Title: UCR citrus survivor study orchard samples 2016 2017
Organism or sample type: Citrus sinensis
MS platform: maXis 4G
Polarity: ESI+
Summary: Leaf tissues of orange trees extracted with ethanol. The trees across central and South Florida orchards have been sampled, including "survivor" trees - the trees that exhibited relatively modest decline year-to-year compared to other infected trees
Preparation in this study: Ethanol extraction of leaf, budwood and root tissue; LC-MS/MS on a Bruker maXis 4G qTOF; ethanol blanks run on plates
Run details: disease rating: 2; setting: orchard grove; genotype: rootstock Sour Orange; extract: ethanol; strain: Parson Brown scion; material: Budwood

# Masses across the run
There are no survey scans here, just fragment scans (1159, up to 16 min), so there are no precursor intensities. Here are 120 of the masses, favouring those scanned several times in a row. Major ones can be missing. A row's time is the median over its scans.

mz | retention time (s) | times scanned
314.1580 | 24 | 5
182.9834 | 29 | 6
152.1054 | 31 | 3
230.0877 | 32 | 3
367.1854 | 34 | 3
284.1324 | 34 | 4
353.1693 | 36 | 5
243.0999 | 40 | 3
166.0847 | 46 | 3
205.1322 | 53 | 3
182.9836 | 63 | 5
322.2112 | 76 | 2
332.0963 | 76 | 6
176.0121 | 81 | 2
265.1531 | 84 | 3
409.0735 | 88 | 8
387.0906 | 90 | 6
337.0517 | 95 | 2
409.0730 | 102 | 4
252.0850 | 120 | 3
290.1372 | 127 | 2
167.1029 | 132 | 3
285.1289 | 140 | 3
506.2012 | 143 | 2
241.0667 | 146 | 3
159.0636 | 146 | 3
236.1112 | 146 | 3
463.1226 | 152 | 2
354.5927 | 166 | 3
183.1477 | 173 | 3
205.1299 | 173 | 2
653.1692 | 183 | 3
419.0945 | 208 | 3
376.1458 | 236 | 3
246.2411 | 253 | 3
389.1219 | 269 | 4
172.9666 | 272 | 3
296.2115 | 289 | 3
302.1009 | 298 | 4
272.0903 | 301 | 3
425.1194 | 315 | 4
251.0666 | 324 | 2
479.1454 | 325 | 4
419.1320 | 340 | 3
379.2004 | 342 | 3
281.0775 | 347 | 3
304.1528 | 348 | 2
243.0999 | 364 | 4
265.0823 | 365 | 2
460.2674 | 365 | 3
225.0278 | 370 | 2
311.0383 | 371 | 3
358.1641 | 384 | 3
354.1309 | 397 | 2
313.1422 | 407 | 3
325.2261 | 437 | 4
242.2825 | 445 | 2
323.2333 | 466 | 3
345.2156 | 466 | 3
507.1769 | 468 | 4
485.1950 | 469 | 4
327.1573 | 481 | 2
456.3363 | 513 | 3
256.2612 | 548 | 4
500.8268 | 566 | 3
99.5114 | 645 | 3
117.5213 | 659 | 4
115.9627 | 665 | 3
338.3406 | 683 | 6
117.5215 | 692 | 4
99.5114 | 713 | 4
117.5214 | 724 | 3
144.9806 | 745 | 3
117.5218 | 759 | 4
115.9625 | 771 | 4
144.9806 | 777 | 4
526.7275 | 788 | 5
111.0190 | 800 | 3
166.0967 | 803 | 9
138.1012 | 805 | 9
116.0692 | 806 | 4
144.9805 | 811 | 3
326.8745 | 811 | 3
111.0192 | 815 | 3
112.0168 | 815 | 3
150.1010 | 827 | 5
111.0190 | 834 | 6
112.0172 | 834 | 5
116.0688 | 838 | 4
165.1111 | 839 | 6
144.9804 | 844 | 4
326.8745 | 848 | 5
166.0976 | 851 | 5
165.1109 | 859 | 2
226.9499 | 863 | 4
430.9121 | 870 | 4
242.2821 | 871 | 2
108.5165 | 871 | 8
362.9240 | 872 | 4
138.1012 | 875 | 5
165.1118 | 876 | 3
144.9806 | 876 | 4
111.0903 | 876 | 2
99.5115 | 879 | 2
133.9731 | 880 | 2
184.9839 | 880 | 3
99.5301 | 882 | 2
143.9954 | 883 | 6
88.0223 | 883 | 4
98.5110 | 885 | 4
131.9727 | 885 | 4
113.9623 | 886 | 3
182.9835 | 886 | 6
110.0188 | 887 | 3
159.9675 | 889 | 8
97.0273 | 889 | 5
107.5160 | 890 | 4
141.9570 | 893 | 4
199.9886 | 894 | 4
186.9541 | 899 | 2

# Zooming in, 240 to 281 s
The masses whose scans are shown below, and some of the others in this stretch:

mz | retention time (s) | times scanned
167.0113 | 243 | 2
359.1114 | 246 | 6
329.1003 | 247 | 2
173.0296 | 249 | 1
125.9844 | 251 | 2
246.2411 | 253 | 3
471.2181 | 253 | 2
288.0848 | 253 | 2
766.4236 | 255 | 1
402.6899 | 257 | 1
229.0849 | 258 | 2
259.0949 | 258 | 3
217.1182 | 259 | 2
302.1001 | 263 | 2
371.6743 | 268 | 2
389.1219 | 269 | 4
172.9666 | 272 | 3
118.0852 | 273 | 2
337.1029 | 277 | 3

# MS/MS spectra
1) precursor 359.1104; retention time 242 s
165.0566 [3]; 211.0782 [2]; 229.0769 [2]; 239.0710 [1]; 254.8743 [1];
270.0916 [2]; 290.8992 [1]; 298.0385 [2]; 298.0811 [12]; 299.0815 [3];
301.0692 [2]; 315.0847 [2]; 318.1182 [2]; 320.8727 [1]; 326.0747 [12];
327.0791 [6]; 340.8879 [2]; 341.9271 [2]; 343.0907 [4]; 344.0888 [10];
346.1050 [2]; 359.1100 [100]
Composition C19H19O7+; not identified further. A better scan would help confirm this.

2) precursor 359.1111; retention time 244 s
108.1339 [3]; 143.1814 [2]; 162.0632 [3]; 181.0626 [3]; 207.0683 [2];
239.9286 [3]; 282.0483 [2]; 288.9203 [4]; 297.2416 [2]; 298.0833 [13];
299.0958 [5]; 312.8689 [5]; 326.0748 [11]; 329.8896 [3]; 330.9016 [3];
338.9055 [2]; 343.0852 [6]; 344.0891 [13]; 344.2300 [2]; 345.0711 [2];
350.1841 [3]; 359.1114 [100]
Ion C19H19O7+, likely [M+H]+ of C19H18O7; structure open.

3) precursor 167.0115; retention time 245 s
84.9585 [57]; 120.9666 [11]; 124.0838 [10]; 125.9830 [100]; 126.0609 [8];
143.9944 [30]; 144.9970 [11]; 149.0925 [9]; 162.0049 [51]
Probably not a sample metabolite as such: calcium adduct ion, CaC5H7N2O2+. A better scan would help confirm this.

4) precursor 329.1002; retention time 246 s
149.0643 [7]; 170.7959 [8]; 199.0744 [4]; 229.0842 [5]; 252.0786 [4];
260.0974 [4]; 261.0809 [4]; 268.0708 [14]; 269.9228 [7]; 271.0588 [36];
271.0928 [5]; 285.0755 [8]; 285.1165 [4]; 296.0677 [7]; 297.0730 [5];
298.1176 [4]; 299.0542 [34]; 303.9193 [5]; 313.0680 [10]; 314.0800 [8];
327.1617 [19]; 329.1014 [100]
Ion C18H17O6+, likely [M+H]+ of C18H16O6; structure open. Likely class: Flavonoids.
Candidates, with the chance of each: 8% 2-(4-hydroxyphenyl)-5,6,7-trimethoxychromenylium-3-ol, COc1cc2[o+]c(-c3ccc(O)cc3)c(O)cc2c(OC)c1OC as [M]+ | 6% 4'-Hydroxy-5,6,7-trimethoxyflavone, COc1cc2oc(-c3ccc(O)cc3)cc(=O)c2c(OC)c1OC as [M+H]+ | 86% not listed
Peak formulas, by exact mass: 329.1014 = precursor | 313.0680 = C17H13O6+ loss of CH4 | 299.0542 = C16H11O6+ loss of C2H6 | 297.0730 = C17H13O5+ loss of CH4O | 285.0755 = C16H13O5+ loss of C2H4O | 271.0588 = C15H11O5+ loss of C3H6O | 229.0842 = C14H13O3+ | 199.0744 = C13H11O2+

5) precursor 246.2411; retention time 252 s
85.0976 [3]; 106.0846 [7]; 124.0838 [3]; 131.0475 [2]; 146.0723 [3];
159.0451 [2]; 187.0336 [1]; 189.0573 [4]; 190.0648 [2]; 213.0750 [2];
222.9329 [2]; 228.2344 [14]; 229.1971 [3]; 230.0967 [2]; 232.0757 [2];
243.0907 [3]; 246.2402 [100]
Composition C14H32NO2+; not identified further. A better scan would help confirm this.

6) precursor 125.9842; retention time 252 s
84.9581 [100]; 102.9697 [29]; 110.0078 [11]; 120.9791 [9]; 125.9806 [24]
Probably not a sample metabolite as such: calcium adduct ion, CaC3H4NO2+.

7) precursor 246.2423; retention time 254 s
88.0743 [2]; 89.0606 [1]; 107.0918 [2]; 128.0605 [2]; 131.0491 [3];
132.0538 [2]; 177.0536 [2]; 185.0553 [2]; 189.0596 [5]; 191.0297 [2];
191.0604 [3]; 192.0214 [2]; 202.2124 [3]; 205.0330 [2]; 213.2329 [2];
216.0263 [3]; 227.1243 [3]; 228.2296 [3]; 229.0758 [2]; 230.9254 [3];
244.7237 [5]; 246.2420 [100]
Composition C14H32NO2+; not identified further. A better scan would help confirm this.

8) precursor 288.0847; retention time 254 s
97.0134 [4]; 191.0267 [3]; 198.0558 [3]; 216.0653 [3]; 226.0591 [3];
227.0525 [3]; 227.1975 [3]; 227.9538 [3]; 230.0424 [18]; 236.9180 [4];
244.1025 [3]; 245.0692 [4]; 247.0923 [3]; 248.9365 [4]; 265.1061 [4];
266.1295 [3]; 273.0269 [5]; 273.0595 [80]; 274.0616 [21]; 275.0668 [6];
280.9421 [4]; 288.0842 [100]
Tentative composition C15H14NO5+. A better scan would help confirm this.

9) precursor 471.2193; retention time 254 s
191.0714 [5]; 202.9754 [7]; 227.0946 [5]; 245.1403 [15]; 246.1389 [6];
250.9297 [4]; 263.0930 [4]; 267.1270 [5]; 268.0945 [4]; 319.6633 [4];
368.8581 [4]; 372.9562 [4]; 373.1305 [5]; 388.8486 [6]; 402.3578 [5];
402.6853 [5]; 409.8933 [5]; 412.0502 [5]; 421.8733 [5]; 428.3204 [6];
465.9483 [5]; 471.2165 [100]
Composition C21H36NaO10+; not identified further. A better scan would help confirm this.

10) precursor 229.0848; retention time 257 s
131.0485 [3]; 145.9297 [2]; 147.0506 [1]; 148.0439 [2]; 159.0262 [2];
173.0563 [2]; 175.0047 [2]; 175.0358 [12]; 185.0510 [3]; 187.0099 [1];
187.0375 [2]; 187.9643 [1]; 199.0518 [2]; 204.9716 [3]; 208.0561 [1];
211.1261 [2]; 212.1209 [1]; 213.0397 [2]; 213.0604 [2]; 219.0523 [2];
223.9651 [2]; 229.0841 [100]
Composition C14H13O3+; not identified further. A better scan would help confirm this.

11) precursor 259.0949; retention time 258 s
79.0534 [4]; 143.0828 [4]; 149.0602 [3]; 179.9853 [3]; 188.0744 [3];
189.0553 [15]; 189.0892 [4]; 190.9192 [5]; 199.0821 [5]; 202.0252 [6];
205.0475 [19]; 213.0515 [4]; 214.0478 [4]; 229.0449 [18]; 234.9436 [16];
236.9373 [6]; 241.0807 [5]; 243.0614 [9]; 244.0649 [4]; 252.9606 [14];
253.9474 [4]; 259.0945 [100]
Composition C15H15O4+; not identified further. A better scan would help confirm this.

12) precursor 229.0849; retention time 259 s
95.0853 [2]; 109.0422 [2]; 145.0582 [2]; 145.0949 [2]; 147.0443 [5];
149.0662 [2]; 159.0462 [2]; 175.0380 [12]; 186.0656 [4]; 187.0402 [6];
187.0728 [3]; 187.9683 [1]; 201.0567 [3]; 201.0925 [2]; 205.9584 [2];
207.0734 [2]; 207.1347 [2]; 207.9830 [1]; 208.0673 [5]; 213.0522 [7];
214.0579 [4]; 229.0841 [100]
Composition C14H13O3+; not identified further.

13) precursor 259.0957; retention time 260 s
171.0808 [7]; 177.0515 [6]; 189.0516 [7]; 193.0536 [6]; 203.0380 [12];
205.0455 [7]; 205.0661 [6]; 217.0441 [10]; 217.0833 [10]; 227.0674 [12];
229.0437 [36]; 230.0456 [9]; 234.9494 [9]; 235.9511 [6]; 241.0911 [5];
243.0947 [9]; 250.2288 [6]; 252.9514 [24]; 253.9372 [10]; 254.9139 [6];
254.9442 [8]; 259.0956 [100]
Tentative composition C15H15O4+. Some main peaks are unassigned, so the spectrum may be mixed.

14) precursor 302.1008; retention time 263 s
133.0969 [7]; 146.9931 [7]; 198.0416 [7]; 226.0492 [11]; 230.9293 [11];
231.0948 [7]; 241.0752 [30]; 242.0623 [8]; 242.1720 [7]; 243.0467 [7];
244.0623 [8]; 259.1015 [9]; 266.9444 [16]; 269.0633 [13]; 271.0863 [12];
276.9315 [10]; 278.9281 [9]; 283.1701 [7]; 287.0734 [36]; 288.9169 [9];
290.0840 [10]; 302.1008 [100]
Tentative composition C16H16NO5+.

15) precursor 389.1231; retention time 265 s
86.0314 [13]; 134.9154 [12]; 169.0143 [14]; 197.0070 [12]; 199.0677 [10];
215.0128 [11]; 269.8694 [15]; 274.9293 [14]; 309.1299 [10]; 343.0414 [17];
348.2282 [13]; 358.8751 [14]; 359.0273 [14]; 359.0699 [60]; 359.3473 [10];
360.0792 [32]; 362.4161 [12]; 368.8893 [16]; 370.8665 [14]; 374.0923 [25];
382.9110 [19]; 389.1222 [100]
Composition C20H21O8+; not identified further. A better scan would help confirm this. Some main peaks are unassigned, so the spectrum may be mixed.

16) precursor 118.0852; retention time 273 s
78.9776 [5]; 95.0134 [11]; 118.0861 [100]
Composition C5H12NO2+; not identified further. A better scan would help confirm this.

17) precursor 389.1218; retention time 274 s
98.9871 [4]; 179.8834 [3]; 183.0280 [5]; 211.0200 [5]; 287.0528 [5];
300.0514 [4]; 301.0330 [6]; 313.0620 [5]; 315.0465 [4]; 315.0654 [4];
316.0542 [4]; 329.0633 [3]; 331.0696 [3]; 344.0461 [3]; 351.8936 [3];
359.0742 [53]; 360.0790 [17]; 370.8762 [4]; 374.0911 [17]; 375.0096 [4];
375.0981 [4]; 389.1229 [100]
Ion C20H21O8+, likely [M+H]+ of C20H20O8; structure open. Likely class: Flavonoids.
Peak formulas, by exact mass: 389.1229 = precursor | 359.0742 = C18H15O8+ loss of C2H6 | 329.0633 = C17H13O7+ loss of C3H8O | 301.0330 = C15H9O7+ loss of C5H12O | 287.0528 = C15H11O6+ | 183.0280 = C8H7O5+

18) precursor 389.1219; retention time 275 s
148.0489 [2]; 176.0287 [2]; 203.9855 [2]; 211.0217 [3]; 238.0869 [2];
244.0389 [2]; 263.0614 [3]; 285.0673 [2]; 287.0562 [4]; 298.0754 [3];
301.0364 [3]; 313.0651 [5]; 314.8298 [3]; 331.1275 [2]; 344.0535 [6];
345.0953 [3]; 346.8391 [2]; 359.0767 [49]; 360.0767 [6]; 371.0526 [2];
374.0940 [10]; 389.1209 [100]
Ion C20H21O8+, likely [M+H]+ of C20H20O8; structure open. Likely class: Flavonoids.
Peak formulas, by exact mass: 389.1209 = precursor | 359.0767 = C18H15O8+ loss of C2H6 | 345.0953 = C18H17O7+ loss of C2H4O | 301.0364 = C15H9O7+ loss of C5H12O | 287.0562 = C15H11O6+ | 211.0217 = C9H7O6+

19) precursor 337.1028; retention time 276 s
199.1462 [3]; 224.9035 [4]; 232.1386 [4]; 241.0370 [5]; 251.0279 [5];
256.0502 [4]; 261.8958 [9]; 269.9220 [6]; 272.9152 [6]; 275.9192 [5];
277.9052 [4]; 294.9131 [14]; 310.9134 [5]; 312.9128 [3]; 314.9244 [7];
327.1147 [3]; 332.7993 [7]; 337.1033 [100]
Tentative composition C18H18NaO5+. This ion alone may not settle the call.

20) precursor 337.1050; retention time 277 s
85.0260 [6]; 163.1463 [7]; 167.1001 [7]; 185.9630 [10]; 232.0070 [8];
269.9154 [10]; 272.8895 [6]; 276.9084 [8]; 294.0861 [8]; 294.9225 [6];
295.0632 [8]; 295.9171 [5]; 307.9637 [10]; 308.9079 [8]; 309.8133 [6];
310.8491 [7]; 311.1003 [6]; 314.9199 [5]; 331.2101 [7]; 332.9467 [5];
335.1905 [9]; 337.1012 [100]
Tentative composition C18H18NaO5+. This ion alone may not settle the call.

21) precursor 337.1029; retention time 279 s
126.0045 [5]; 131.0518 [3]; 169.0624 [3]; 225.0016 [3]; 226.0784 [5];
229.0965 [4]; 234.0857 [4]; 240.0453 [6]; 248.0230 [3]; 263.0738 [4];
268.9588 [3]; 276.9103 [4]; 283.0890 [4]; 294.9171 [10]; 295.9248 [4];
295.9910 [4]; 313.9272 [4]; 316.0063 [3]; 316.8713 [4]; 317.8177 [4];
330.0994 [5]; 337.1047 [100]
Tentative composition C18H18NaO5+. This ion alone may not settle the call.

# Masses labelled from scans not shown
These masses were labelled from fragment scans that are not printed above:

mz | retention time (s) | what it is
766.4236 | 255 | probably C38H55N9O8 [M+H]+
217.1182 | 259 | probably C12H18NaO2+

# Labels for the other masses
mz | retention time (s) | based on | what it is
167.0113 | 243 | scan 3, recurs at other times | probably a calcium adduct ion (perhaps background, or a peak's tail)
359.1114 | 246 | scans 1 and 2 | probably C19H18O7 [M+H]+
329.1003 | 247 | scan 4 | probably C18H16O6 [M+H]+
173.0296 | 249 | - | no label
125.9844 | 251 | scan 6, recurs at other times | probably a calcium adduct ion (perhaps background, or a peak's tail)
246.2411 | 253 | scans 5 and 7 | probably C14H32NO2+
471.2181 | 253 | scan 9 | probably C21H36NaO10+
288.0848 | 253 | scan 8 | tentatively C15H14NO5+
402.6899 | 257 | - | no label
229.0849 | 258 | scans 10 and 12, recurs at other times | probably C14H13O3+ (perhaps background, or a peak's tail)
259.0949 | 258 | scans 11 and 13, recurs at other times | probably C15H15O4+ (perhaps background, or a peak's tail)
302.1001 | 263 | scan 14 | tentatively C16H16NO5+
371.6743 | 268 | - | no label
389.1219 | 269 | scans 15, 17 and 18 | probably C20H20O8 [M+H]+
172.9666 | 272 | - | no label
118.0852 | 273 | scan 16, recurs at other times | probably C5H12NO2+ (perhaps background, or a peak's tail)
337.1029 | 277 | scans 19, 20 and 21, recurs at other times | tentatively C18H18NaO5+ (perhaps background, or a peak's tail)